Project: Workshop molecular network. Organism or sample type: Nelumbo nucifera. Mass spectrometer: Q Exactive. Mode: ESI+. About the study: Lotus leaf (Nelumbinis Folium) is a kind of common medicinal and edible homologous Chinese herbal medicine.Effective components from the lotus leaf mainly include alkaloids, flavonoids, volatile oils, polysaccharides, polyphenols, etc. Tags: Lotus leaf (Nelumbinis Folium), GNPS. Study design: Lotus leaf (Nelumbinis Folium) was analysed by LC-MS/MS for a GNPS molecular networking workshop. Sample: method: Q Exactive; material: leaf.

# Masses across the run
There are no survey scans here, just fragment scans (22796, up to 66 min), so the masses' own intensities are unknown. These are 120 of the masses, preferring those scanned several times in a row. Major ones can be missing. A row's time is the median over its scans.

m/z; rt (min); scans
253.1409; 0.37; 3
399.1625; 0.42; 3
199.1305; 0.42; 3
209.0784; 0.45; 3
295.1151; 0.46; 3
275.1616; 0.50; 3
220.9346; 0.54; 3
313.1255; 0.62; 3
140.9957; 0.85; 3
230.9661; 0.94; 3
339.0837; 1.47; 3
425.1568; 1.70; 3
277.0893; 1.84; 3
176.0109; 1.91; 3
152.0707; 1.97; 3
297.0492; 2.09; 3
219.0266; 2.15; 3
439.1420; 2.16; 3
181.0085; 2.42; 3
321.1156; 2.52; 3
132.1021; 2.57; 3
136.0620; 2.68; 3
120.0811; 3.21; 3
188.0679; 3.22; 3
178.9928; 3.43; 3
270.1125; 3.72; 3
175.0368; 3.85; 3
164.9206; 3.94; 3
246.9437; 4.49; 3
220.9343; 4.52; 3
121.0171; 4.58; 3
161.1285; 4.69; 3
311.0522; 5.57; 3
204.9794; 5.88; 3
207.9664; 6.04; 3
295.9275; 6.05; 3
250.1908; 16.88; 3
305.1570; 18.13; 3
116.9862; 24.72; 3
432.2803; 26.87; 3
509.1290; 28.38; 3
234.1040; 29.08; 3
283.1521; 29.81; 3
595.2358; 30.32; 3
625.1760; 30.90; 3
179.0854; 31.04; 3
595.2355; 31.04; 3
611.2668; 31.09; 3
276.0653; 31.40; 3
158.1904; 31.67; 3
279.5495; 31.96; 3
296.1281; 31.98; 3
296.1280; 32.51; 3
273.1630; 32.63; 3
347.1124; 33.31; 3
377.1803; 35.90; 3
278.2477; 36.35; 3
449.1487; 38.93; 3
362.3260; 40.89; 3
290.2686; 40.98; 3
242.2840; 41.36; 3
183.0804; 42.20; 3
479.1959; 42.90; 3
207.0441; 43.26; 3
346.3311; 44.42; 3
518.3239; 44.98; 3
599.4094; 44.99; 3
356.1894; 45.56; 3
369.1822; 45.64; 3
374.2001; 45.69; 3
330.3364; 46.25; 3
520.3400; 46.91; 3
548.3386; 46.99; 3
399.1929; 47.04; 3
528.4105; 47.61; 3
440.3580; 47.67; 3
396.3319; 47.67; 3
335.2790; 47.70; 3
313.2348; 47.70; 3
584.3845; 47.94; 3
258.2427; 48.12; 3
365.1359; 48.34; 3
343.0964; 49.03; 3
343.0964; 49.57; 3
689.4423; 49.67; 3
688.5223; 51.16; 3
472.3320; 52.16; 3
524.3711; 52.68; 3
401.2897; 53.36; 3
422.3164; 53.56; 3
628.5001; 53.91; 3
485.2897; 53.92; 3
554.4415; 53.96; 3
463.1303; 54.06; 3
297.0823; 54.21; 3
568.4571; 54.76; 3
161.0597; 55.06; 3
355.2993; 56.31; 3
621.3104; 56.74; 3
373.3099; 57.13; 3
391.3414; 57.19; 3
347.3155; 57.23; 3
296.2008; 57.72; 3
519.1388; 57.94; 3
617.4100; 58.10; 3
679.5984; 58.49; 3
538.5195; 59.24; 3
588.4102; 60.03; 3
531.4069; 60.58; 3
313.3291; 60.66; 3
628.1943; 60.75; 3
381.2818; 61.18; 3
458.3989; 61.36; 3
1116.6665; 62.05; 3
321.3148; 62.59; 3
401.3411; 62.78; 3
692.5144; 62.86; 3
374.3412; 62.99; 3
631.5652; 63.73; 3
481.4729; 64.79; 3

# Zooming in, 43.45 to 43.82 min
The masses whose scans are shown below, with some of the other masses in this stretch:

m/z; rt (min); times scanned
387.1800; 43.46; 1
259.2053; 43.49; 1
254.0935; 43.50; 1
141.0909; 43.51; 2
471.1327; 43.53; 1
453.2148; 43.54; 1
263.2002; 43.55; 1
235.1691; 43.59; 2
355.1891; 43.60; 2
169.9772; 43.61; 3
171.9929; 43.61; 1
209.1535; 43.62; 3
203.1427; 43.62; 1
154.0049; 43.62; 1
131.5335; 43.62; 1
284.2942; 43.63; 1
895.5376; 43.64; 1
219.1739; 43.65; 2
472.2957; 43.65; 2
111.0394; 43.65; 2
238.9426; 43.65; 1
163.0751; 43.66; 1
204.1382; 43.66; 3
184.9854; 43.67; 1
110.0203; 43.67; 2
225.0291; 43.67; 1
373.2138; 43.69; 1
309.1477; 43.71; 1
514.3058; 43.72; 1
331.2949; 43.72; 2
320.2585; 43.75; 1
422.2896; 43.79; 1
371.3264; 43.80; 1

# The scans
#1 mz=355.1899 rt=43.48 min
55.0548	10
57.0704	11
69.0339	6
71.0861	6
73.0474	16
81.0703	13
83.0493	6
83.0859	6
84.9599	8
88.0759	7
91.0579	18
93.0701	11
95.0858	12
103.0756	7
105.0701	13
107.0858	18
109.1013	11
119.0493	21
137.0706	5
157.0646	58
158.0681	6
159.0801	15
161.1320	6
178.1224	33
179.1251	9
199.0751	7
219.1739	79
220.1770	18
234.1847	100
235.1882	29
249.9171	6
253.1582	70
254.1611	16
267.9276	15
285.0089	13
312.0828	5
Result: C22H27O4+; most likely C22H26O4 as [M+H]+. No structure assigned. (p = 0.93).
Possible structures for C22H26O4 [M+H]+ (probability): CC(=O)Oc1ccc2c(c1)C=CC1C2CCC2(C)C(OC(C)=O)CCC12 (in silico), p=0.13; none of these, p=0.87
Peaks: m/z 253.1582 C18H21O+ (loss of C4H6O3); m/z 219.1739 C15H23O+ (loss of C7H4O3); m/z 199.0751 C13H11O2+ (loss of C9H16O2); m/z 161.1320 C12H17+ (loss of C10H10O4); m/z 159.0801 C11H11O+ (loss of C11H16O3); m/z 157.0646 C11H9O+ (loss of C11H18O3); m/z 119.0493 C8H7O+; m/z 109.1013 C8H13+; m/z 107.0858 C8H11+; m/z 105.0701 C8H9+; m/z 103.0756 C5H11O2+; m/z 95.0858 C7H11+; m/z 93.0701 C7H9+; m/z 83.0859 C6H11+; m/z 83.0493 C5H7O+; m/z 81.0703 C6H9+; m/z 71.0861 C5H11+; m/z 69.0339 C4H5O+; m/z 57.0704 C4H9+; m/z 55.0548 C4H7+

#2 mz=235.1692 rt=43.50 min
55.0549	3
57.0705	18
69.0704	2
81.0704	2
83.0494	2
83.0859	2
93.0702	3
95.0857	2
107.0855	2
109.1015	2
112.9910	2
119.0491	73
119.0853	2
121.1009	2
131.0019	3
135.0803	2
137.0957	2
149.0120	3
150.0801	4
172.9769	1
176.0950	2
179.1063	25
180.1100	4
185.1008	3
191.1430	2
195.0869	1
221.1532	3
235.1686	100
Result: C15H23O2+; most likely C15H22O2 as [M+H]+. No structure assigned. (p = 0.92).
Peaks: m/z 235.1686 precursor; m/z 179.1063 C11H15O2+ (loss of C4H8); m/z 119.0491 C8H7O+ (loss of C7H16O); m/z 57.0705 C4H9+ (loss of C11H14O2)

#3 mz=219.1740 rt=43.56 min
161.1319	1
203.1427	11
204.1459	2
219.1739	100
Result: Ion formula C15H23O+; adduct and structure open. Possibly formed in the source. (p = 0.98).
Peaks: m/z 219.1739 precursor; m/z 203.1427 C14H19O+ (loss of CH4); m/z 161.1319 C12H17+ (loss of C3H6O)

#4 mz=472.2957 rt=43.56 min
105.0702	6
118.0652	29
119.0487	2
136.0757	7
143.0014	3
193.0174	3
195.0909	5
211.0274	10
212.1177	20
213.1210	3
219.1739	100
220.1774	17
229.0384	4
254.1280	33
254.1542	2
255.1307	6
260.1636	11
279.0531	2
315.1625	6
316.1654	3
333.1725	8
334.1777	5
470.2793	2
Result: C30H38N3O2+; most likely C30H37N3O2 as [M+H]+. No structure assigned. (p = 0.87). Likely class: Benzene and substituted derivatives.
Possible structures for C30H37N3O2 [M+H]+ (probability): CC(C)(C)c1cc(CCC(=O)NC(=Nc2ccccc2)Nc2ccccc2)cc(C(C)(C)C)c1O (in silico), p=0.19; none of these, p=0.81
Peaks: m/z 219.1739 C15H23O+; m/z 212.1177 C13H14N3+; m/z 195.0909 C13H11N2+; m/z 136.0757 C8H10NO+; m/z 118.0652 C8H8N+; m/z 105.0702 C8H9+

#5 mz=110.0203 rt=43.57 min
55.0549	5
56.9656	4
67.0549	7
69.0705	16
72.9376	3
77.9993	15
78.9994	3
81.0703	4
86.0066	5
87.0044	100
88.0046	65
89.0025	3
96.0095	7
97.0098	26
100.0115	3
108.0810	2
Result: Reads as inorganic or metal-containing ion. A better scan would help confirm this. (p = 0.89)

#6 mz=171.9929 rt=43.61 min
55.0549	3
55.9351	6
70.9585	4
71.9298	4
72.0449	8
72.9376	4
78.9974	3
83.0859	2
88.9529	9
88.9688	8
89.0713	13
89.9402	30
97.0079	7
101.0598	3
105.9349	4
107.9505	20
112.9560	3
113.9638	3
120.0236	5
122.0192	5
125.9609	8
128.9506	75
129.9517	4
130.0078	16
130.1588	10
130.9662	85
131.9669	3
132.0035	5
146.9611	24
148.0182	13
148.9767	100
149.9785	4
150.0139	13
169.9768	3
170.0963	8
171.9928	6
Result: Reads as inorganic or metal-containing ion. (p = 0.65)

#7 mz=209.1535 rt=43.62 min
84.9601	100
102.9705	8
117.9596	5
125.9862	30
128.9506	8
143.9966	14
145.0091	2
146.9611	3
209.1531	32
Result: Tentative composition C13H21O2+. This spectrum alone may not be enough to confirm it. Much of the strong signal is not assigned to this ion.

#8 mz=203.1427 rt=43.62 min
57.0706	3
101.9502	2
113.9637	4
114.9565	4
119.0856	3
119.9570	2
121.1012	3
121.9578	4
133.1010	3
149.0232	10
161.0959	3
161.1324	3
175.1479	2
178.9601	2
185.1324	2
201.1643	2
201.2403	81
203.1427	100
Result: Tentative composition C14H19O+. Possibly formed in the source.

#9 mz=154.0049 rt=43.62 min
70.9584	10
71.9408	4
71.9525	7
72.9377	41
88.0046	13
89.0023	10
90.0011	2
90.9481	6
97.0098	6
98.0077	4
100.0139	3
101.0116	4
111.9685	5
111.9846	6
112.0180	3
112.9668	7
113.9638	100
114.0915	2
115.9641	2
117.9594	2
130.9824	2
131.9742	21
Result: Reads as inorganic or metal-containing ion. (p = 0.80)

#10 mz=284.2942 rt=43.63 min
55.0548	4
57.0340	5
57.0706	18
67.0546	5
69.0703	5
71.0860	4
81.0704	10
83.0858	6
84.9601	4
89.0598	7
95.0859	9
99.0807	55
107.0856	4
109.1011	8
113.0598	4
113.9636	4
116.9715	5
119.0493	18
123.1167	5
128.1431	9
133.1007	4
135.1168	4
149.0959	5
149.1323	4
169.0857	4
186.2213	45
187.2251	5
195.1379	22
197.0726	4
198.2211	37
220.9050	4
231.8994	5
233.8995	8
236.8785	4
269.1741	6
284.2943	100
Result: C18H38NO+; most likely C18H37NO as [M+H]+. No structure assigned. (p = 0.92).
Peaks: m/z 284.2943 precursor; m/z 198.2211 C13H28N+ (loss of C5H10O); m/z 186.2213 C12H28N+ (loss of C6H10O); m/z 149.1323 C11H17+; m/z 135.1168 C10H15+; m/z 128.1431 C8H18N+ (loss of C10H20O); m/z 123.1167 C9H15+; m/z 109.1011 C8H13+; m/z 107.0856 C8H11+; m/z 99.0807 C6H11O+ (loss of C12H27N); m/z 95.0859 C7H11+; m/z 83.0858 C6H11+; m/z 81.0704 C6H9+; m/z 71.0860 C5H11+; m/z 69.0703 C5H9+; m/z 67.0546 C5H7+; m/z 57.0706 C4H9+; m/z 57.0340 C3H5O+; m/z 55.0548 C4H7+

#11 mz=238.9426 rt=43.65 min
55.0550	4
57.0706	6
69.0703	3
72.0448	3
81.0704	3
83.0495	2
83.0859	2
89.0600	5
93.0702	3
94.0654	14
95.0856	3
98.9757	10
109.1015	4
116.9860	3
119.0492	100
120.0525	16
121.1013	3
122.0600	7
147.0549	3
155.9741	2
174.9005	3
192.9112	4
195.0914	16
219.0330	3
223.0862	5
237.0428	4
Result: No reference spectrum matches. Formula: undetermined.

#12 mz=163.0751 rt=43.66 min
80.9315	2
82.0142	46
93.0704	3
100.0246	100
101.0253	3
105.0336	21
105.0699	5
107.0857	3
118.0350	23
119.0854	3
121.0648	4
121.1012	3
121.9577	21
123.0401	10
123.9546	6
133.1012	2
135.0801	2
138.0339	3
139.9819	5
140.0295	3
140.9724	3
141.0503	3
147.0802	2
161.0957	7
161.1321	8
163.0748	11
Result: Tentative composition C10H11O2+. Much of the strong signal is not assigned to this ion.

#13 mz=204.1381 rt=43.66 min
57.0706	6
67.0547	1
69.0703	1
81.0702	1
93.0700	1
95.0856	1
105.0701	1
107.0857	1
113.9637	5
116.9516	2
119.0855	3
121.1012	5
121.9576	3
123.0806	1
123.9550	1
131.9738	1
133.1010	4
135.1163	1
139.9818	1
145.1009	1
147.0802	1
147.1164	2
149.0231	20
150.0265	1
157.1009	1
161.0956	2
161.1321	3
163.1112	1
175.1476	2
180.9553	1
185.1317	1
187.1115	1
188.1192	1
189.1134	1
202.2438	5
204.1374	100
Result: Tentative composition C13H18NO+.

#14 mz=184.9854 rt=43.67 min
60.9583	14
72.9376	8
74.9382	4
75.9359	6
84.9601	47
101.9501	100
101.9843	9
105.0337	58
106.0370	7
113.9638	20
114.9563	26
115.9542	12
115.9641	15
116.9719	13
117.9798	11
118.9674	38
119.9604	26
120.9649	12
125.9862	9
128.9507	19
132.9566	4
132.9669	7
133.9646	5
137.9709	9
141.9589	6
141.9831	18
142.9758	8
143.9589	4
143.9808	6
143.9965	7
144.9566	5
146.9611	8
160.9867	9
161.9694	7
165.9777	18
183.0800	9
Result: Reads as inorganic or metal-containing ion. (p = 0.80)

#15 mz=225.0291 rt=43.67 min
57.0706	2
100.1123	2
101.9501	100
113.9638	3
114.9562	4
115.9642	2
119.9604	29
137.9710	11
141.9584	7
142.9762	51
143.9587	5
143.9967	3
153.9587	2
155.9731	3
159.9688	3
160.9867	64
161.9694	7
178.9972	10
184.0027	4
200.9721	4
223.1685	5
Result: Reads as inorganic or metal-containing ion. (p = 0.80)

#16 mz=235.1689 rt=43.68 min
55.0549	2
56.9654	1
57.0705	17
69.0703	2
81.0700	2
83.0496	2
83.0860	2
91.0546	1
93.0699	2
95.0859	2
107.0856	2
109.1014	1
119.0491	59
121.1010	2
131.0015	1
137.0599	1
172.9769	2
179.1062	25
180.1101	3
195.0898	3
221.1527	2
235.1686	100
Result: C15H23O2+; most likely C15H22O2 as [M+H]+. No structure assigned. (p = 0.93).
Peaks: m/z 235.1686 precursor; m/z 179.1062 C11H15O2+ (loss of C4H8); m/z 119.0491 C8H7O+ (loss of C7H16O); m/z 57.0705 C4H9+ (loss of C11H14O2); m/z 55.0549 C4H7+ (loss of C11H16O2)

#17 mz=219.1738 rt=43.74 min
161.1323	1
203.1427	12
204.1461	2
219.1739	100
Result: Ion formula C15H23O+; adduct and structure open. (p = 0.93).
Peaks: m/z 219.1739 precursor; m/z 203.1427 C14H19O+ (loss of CH4); m/z 161.1323 C12H17+ (loss of C3H6O)

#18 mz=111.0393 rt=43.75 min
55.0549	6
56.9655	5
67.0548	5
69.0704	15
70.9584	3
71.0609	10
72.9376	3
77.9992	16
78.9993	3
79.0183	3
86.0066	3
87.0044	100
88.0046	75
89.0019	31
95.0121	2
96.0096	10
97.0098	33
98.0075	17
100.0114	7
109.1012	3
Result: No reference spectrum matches. Formula: undetermined.

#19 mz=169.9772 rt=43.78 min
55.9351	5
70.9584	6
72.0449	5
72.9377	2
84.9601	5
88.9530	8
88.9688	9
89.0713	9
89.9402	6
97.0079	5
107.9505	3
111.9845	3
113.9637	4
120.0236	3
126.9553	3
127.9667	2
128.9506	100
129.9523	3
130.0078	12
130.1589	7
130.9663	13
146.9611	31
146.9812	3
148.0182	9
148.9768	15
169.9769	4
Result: Reads as inorganic or metal-containing ion. (p = 0.80)

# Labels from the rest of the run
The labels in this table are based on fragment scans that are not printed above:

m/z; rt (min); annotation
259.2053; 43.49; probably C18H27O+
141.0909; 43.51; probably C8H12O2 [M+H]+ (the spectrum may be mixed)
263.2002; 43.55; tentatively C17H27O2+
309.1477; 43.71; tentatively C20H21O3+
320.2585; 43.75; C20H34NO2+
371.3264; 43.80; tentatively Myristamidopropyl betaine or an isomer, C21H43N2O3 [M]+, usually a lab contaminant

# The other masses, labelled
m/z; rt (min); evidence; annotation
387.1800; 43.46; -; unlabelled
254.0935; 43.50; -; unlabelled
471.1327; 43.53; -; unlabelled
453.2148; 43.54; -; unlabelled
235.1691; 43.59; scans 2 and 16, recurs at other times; probably C15H22O2 [M+H]+ (perhaps background, or a peak's tail)
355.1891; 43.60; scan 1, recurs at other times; probably C22H26O4 [M+H]+ (perhaps background, or a peak's tail)
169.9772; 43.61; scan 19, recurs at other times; probably an inorganic or metal-containing ion (perhaps background, or a peak's tail)
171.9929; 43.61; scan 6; probably an inorganic or metal-containing ion
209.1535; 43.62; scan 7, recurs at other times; tentatively C13H21O2+ (the spectrum may be mixed) (perhaps background, or a peak's tail)
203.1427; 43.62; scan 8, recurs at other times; tentatively C14H19O+ (perhaps background, or a peak's tail)
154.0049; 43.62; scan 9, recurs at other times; probably an inorganic or metal-containing ion (perhaps background, or a peak's tail)
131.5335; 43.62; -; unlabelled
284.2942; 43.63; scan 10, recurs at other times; probably C18H37NO [M+H]+ (perhaps background, or a peak's tail)
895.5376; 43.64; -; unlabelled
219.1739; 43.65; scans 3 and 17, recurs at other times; C15H23O+ (perhaps background, or a peak's tail)
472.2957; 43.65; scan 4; probably C30H37N3O2 [M+H]+
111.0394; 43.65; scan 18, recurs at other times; unlabelled (perhaps background, or a peak's tail)
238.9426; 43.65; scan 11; unlabelled
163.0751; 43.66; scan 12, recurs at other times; tentatively C10H11O2+ (the spectrum may be mixed) (perhaps background, or a peak's tail)
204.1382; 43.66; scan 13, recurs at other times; tentatively C13H18NO+ (perhaps background, or a peak's tail)
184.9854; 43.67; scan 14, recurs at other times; probably an inorganic or metal-containing ion (perhaps background, or a peak's tail)
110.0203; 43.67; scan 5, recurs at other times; probably an inorganic or metal-containing ion (perhaps background, or a peak's tail)
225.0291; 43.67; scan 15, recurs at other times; probably an inorganic or metal-containing ion (perhaps background, or a peak's tail)
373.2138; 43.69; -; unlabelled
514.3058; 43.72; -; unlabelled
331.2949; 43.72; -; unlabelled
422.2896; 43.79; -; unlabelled